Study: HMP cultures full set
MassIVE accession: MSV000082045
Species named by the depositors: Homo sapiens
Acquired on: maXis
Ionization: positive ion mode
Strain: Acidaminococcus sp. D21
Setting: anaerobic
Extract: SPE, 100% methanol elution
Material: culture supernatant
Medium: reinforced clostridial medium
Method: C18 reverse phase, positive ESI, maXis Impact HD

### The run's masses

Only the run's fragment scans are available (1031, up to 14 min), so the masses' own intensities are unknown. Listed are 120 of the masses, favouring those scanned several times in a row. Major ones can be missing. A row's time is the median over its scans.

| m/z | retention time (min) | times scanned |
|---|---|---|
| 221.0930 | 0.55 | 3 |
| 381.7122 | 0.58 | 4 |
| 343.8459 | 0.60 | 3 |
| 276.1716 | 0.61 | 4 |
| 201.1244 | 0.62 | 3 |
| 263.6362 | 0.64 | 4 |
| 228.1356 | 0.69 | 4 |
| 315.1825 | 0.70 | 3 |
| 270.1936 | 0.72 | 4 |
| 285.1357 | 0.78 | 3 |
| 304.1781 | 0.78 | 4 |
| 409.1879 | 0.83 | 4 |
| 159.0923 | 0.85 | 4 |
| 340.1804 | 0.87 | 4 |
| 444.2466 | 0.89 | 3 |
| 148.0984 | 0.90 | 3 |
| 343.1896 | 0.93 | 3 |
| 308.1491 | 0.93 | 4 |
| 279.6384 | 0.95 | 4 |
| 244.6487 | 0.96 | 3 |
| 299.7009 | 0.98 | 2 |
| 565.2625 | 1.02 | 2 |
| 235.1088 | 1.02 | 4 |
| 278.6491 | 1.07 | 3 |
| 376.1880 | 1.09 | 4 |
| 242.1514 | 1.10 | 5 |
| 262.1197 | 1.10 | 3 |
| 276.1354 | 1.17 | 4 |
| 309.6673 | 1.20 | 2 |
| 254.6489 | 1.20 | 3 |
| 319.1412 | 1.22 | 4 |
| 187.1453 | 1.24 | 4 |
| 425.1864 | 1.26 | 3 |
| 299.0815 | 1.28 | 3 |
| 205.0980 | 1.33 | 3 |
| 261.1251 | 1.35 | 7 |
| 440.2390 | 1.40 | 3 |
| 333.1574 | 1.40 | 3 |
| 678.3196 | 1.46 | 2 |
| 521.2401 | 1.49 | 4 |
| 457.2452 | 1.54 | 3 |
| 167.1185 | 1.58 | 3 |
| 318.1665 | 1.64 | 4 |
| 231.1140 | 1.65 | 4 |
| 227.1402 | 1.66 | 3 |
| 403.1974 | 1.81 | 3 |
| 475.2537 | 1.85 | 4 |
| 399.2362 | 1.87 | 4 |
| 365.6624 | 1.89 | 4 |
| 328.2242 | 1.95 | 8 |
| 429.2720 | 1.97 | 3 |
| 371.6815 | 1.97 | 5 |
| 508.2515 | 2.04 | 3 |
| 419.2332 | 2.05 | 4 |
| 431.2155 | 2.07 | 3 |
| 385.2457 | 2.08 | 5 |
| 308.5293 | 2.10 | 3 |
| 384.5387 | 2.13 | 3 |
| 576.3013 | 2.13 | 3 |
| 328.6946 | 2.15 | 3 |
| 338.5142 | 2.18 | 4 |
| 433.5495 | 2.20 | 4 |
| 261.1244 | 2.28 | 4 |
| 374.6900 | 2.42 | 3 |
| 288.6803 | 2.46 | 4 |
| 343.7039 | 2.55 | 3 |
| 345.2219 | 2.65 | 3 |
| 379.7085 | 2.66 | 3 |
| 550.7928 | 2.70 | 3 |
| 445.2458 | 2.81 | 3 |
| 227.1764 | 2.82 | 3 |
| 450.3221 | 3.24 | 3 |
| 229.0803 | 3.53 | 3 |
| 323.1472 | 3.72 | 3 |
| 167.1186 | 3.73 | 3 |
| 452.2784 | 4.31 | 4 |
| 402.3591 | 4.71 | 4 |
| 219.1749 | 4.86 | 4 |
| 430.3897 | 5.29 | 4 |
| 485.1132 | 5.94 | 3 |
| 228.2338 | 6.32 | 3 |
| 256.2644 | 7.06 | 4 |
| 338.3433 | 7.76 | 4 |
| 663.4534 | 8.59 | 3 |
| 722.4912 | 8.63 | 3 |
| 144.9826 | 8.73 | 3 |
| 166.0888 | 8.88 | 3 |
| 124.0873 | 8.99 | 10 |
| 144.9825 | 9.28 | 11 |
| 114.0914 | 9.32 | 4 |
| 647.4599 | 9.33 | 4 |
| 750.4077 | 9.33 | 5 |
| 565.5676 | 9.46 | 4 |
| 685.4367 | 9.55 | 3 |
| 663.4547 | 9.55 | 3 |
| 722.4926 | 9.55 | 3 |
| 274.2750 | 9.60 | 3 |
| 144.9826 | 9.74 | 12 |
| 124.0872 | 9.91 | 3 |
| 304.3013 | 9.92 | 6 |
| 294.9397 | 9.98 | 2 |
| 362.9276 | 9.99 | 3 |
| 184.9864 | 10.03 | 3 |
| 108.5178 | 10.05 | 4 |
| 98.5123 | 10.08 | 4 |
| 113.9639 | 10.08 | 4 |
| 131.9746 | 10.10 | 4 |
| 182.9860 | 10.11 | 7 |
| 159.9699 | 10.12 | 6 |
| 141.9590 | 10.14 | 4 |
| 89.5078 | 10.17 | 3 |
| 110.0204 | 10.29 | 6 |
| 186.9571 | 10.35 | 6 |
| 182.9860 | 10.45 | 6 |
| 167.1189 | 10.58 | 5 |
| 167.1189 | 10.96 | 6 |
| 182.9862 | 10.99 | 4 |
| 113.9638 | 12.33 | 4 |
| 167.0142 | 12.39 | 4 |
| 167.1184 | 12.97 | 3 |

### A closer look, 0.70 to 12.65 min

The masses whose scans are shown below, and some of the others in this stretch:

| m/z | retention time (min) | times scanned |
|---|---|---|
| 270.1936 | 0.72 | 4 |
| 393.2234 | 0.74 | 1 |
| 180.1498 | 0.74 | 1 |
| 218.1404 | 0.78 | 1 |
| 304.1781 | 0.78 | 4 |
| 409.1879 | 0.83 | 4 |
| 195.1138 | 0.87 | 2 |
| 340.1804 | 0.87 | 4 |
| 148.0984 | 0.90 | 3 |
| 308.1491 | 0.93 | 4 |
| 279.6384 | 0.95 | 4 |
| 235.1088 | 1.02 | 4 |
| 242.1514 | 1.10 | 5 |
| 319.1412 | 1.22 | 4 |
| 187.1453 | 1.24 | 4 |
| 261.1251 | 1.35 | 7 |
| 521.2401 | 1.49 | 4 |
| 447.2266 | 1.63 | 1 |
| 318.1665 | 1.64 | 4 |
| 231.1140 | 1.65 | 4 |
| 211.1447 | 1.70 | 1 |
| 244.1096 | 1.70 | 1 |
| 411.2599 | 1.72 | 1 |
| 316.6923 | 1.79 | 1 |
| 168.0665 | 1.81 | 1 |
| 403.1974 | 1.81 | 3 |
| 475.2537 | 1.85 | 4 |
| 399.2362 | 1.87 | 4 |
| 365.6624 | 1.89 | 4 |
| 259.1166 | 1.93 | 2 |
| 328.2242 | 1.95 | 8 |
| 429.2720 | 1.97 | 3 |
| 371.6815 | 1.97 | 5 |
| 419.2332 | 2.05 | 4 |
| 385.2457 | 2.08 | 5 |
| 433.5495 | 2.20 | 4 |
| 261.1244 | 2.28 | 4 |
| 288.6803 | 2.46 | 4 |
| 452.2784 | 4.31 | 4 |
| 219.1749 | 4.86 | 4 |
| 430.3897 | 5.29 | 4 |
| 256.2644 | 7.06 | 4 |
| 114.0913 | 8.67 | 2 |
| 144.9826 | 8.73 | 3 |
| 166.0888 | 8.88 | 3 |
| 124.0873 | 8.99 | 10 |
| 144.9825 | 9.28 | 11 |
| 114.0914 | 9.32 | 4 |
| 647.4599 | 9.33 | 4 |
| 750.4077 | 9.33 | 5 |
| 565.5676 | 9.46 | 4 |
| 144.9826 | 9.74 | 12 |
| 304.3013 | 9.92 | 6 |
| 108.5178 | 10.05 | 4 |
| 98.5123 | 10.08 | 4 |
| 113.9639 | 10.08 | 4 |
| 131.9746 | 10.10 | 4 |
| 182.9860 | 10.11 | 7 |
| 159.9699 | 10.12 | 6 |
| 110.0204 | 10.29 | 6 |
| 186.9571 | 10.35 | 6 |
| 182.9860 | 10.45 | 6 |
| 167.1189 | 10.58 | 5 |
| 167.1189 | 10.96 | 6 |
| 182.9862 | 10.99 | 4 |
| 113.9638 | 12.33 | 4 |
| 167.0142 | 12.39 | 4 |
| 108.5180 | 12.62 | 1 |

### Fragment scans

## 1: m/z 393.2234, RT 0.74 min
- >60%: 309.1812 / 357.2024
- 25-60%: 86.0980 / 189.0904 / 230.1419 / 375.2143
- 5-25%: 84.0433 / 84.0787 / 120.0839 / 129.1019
Best ion formula, uncertain: C17H33N2O8+.
Annotated peaks: 84.0433: C4H6NO+; 129.1019: C6H13N2O+; 189.0904: C12H13O2+; 230.1419: C14H18N2O+•; 309.1812: C16H25N2O4+; 357.2024: C17H29N2O6+ (loss of 2 H2O); 375.2143: C17H31N2O7+ (loss of H2O)

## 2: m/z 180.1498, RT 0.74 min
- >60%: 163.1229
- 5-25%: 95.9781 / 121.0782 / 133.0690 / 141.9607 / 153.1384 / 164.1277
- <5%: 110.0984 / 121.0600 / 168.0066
Ion C10H18N3+, likely [M+H]+ of C10H17N3; structure open.
Structure candidates for C10H17N3 [M+H]+, most likely first: 0.10 4-(2,5-dimethylpyrimidin-4-yl)butan-2-amine, Cc1ncc(C)c(CCC(C)N)n1; 0.08 2-propan-2-yl-4,5,6,7-tetrahydroindazol-7-amine, CC(C)n1cc2c(n1)C(N)CCC2; 0.03 4-[(2-iminocyclohexylidene)amino]but-3-en-2-amine, CC(N)C=CN=C1CCCCC1=N; 0.79 other
Annotated peaks: 153.1384: C9H17N2+ (loss of HCN); 163.1229: C10H15N2+ (loss of NH3)

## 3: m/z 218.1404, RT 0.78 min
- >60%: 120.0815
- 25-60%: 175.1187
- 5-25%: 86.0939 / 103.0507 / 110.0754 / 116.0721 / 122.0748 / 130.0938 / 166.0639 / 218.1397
No confident match or formula.

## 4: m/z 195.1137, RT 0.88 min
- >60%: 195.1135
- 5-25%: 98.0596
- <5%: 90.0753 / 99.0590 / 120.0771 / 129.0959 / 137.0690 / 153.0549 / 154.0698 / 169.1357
Composition C10H15N2O2+; not identified further. This scan alone may not settle the call.
Annotated peaks: 98.0596: C5H8NO+ (loss of C5H7NO); 195.1135: C10H15N2O2+ precursor

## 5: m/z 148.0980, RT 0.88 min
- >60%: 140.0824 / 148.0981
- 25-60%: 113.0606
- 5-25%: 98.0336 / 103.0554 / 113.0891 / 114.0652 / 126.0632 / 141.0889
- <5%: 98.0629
Mass differences fit H2O + NH3 to 113.0606.

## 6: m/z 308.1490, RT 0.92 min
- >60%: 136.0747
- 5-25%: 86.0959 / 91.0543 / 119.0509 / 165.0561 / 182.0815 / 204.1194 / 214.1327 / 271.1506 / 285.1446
Ion C16H22NO5+, likely [M+H]+ of C16H21NO5; structure open.

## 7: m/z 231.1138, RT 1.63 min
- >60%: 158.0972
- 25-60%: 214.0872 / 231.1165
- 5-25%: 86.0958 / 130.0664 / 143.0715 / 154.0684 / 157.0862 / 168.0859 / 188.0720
[M+H]+ of C13H14N2O2, probably Tetrahydroharman-3-carboxylic acid, CC1NC(C(=O)O)Cc2c1[nH]c1ccccc21. Likely class: Harmala alkaloids. This scan alone may not settle the call.
Structure candidates for C13H14N2O2 [M+H]+, most likely first: 0.79 Tetrahydroharman-3-carboxylic acid, CC1NC(C(=O)O)Cc2c1[nH]c1ccccc21; 0.21 other
Annotated peaks: 143.0715: C10H9N+•; 158.0972: C11H12N+ (loss of C2H3NO2); 214.0872: C13H12NO2+ (loss of NH3)

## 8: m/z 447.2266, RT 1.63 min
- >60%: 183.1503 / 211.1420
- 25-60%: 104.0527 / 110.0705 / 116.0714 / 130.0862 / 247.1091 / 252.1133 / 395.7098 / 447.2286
By mass alone: 116.0714 C5H10NO2+.

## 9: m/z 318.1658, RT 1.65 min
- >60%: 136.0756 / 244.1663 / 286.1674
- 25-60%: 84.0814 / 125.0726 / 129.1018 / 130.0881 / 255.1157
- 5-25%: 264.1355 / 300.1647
Best ion formula, uncertain: C13H24N3O6+. This scan alone may not settle the call.

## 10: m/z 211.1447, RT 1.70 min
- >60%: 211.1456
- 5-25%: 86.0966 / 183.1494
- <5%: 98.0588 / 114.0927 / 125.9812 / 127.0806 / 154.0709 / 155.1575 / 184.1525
Mass differences fit CO to 183.1494. By mass alone: 86.0966 C5H12N+. Often a marker: 86.0966 (leucine or isoleucine immonium); isomers are possible. Tentative formulas, best first: C11H19N2O2+, score 0.16.

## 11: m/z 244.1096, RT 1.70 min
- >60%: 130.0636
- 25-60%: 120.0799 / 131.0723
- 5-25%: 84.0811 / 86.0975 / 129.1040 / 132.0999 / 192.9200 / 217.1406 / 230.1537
Ion C13H14N3O2+, likely [M+H]+ of C13H13N3O2; structure open. This scan alone may not settle the call.
Annotated peaks: 84.0811: C5H10N+; 120.0799: C8H10N+; 130.0636: C9H8N+; 131.0723: C9H9N+•

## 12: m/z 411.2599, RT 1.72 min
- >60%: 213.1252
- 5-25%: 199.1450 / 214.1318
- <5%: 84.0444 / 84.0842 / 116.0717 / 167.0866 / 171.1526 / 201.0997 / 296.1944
Likely CC(C)C(N)C(=O)NC(C(=O)N1CCCC1C(=O)N1CCCC1C(=O)O)C(C)C or a close isomer (C20H34N4O5, [M+H]+). Likely class: Polypeptides.
Annotated peaks: 199.1450: C10H19N2O2+; 214.1318: C13H16N3+

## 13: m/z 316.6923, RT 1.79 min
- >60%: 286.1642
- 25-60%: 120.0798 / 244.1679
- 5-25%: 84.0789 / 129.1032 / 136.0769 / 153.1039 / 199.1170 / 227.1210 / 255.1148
No confident match or formula.

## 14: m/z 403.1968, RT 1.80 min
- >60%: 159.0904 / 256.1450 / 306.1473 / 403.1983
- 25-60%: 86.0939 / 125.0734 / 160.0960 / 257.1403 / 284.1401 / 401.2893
Best ion formula, uncertain: C20H27N4O5+.

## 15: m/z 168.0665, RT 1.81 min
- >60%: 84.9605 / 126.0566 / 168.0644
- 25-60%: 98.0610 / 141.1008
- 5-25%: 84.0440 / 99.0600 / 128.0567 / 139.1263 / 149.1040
Composition C8H10NO3+; not identified further. This scan alone may not settle the call.

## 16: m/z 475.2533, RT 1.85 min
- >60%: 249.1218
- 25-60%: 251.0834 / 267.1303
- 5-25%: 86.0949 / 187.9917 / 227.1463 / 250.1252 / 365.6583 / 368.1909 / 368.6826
Composition C22H36N4NaO6+; not identified further. This scan alone may not settle the call.
Annotated peaks: 86.0949: C5H12N+; 227.1463: C8H20N4NaO2+

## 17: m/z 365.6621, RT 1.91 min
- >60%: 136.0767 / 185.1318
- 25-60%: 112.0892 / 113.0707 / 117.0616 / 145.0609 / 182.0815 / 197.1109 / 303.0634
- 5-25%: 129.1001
By mass alone: 113.0707 C5H9N2O+.

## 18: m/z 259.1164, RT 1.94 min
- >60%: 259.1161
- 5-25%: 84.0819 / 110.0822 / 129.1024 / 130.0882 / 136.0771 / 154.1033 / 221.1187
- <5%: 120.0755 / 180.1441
By mass alone: 129.1024 C6H13N2O+.

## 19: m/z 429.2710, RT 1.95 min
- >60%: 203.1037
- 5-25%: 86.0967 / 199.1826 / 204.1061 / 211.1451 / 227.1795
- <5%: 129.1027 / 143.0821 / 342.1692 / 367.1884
Ion C20H37N4O6+, likely [M+H]+ of C20H36N4O6; structure open.
Annotated peaks: 86.0967: C5H12N+; 203.1037: C11H13N3O+•; 211.1451: C11H19N2O2+; 227.1795: C17H23+

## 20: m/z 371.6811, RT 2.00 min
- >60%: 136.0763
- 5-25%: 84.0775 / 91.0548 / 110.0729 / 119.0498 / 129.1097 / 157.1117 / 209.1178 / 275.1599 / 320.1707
By mass alone: 136.0763 C8H10NO+, 91.0548 C7H7+. Often a marker: 136.0763 (tyrosine immonium), 91.0548 (benzyl or tropylium); isomers are possible.

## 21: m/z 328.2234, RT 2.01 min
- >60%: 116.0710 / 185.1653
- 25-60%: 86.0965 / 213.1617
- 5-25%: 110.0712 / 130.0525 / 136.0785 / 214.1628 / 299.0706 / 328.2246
Ion C16H30N3O4+, likely [M+H]+ of C16H29N3O4; structure open. Likely class: Carboxylic acids and derivatives. This scan alone may not settle the call.
Structure candidates for C16H29N3O4 [M+H]+, most likely first: 0.23 Val-Leu-Pro, CC(C)CC(NC(=O)C(N)C(C)C)C(=O)N1CCCC1C(=O)O; 0.09 Val-Ile-Pro, CCC(C)C(NC(=O)C(N)C(C)C)C(=O)N1CCCC1C(=O)O; 0.68 other
Annotated peaks: 86.0965: C5H12N+; 110.0712: C5H8N3+; 116.0710: C5H10NO2+; 185.1653: C10H21N2O+; 328.2246: C16H30N3O4+ precursor

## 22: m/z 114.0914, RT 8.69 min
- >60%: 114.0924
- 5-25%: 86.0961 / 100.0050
Ion C6H12NO+, likely [M+H]+ of C6H11NO; structure open. This scan alone may not settle the call.
Structure candidates for C6H11NO [M+H]+, most likely first: 0.27 N-Formylpiperidine, O=CN1CCCCC1; 0.12 3-(2-methylpropyl)aziridin-2-one, CC(C)CC1NC1=O; 0.11 3-butan-2-ylaziridin-2-one, CCC(C)C1NC1=O; 0.50 other
Annotated peaks: 86.0961: C5H12N+ (loss of CO); 114.0924: C6H12NO+ precursor

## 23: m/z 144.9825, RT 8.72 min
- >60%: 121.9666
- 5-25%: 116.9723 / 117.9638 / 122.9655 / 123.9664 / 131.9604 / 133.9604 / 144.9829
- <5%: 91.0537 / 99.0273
Reads as inorganic or metal-containing ion.

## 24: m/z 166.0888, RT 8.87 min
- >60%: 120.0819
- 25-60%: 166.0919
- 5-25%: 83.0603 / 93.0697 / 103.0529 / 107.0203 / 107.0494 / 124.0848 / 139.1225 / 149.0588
Mass differences fit CH2O2 to 120.0819.

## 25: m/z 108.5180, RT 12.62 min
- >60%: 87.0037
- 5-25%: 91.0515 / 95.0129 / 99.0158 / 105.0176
No annotation.

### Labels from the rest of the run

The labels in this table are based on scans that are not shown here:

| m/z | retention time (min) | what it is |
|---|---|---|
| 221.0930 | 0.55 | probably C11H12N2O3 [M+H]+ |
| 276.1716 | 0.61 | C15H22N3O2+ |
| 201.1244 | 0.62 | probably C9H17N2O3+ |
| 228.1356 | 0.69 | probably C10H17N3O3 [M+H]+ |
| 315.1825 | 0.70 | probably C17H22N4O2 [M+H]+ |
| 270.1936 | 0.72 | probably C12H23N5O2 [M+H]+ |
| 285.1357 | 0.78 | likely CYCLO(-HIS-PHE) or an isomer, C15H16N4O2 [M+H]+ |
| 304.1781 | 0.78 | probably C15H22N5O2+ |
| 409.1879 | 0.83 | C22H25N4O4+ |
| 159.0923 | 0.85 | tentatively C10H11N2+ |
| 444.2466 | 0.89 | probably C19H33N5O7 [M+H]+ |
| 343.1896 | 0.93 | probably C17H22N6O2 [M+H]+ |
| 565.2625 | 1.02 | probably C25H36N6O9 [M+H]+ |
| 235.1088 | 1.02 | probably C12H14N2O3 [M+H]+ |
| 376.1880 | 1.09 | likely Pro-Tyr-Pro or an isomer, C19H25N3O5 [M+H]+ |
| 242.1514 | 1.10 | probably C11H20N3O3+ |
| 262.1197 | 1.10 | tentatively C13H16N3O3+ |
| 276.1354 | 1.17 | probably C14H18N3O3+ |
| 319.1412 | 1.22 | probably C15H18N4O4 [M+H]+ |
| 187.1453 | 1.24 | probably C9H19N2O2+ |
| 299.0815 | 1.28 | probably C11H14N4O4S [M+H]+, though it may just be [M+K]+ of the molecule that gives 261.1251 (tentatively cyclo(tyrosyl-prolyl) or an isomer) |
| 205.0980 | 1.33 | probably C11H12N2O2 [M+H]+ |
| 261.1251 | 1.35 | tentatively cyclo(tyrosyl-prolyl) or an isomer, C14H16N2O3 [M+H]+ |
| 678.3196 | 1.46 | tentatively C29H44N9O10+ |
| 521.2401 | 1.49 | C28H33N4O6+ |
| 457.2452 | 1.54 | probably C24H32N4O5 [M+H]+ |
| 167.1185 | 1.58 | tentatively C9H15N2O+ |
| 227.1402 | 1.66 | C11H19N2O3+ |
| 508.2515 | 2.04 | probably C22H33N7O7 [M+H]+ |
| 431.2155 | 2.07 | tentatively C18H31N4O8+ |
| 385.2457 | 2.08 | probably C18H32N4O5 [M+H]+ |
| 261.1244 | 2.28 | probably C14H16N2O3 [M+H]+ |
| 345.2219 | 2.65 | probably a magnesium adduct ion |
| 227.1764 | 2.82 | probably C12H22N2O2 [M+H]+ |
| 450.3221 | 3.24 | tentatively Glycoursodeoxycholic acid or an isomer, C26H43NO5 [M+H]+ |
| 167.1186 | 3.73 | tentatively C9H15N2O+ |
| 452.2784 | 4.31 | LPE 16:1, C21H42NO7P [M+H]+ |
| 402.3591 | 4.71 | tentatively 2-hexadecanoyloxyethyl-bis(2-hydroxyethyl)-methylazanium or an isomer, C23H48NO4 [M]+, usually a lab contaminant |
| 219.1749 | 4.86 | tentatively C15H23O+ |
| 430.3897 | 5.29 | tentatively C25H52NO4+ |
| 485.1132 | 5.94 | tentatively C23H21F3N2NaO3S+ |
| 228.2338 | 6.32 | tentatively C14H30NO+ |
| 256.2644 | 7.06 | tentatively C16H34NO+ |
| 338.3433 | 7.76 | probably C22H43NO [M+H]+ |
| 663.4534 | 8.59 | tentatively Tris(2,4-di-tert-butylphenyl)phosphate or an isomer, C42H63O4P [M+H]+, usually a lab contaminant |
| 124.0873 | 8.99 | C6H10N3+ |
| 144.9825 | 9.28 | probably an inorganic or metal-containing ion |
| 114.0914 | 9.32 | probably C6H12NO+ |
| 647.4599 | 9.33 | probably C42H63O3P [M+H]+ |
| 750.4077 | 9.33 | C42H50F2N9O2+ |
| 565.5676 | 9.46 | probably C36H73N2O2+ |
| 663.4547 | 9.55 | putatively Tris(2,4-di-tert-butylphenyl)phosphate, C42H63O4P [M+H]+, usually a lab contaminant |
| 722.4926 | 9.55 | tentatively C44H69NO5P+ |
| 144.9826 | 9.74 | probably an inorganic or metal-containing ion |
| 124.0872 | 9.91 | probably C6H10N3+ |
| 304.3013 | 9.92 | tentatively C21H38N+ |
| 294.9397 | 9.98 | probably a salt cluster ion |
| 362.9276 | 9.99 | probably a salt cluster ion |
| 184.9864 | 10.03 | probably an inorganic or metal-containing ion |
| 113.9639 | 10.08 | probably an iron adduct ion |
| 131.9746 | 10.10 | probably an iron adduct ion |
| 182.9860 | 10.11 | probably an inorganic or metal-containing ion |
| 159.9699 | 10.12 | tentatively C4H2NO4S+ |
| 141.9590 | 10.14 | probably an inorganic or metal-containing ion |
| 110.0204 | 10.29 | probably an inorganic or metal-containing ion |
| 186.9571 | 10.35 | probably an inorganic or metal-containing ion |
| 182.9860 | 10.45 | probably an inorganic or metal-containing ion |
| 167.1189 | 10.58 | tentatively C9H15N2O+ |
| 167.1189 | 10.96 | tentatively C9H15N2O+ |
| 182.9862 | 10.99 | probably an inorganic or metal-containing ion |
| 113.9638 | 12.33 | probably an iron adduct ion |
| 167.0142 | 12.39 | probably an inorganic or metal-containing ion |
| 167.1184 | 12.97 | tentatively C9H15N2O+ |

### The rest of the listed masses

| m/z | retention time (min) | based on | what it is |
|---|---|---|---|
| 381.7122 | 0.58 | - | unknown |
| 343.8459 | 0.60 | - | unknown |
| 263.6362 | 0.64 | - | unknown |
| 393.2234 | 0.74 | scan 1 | tentatively C17H33N2O8+ |
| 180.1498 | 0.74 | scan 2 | probably C10H17N3 [M+H]+ |
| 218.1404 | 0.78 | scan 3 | unknown |
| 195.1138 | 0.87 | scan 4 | probably C10H15N2O2+ |
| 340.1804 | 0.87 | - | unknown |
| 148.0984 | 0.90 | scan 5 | unknown |
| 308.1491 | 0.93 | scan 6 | probably C16H21NO5 [M+H]+ |
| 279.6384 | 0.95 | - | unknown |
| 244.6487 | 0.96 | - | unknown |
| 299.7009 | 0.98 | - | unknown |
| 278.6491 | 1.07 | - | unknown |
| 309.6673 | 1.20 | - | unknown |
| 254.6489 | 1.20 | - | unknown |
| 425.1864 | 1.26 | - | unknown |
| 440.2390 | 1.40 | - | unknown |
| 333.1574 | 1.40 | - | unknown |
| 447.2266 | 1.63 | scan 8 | unknown |
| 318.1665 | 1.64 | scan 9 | tentatively C13H24N3O6+ |
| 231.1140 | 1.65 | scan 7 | likely Tetrahydroharman-3-carboxylic acid, C13H14N2O2 [M+H]+ |
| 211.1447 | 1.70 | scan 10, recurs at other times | unknown (perhaps background, or a peak's tail) |
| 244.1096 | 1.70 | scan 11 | probably C13H13N3O2 [M+H]+ |
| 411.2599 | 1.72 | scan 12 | likely CC(C)C(N)C(=O)NC(C(=O)N1CCCC1C(=O)N1CCCC1C(=O)O)C(C)C or an isomer, C20H34N4O5 [M+H]+ |
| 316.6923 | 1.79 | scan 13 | unknown |
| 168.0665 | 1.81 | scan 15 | probably C8H10NO3+ |
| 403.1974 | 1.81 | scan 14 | tentatively C20H27N4O5+ |
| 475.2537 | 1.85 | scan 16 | probably C22H36N4NaO6+ |
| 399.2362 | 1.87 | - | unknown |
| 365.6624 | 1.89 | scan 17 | unknown |
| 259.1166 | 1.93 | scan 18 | unknown |
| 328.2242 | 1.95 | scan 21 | probably C16H29N3O4 [M+H]+ |
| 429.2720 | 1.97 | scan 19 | probably C20H36N4O6 [M+H]+ |
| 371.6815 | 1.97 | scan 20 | unknown |
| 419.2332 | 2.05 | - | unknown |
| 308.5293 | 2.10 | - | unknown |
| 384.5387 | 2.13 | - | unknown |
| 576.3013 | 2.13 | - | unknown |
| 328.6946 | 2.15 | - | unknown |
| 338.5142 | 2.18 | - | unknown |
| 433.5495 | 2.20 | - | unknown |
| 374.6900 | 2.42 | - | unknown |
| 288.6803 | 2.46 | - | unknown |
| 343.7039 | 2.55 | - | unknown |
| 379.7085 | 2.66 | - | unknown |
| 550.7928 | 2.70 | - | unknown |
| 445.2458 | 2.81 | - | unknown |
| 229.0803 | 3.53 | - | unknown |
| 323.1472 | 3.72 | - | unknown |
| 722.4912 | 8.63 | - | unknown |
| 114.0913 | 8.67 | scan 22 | probably C6H11NO [M+H]+ |
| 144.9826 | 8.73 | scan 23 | probably an inorganic or metal-containing ion |
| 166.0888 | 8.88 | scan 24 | unknown |
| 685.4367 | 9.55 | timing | probably [M+Na]+ of the molecule that gives 663.4547 (putatively Tris(2,4-di-tert-butylphenyl)phosphate), usually a lab contaminant |
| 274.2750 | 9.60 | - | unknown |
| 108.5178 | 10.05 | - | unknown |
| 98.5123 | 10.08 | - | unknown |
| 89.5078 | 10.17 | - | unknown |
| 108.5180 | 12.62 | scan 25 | unknown |

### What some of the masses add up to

- At 9.55 min, 2 masses probably come from one molecule, putatively Tris(2,4-di-tert-butylphenyl)phosphate (C42H63O4P), usually a lab contaminant: 663.4547 [M+H]+ and 685.4367 [M+Na]+.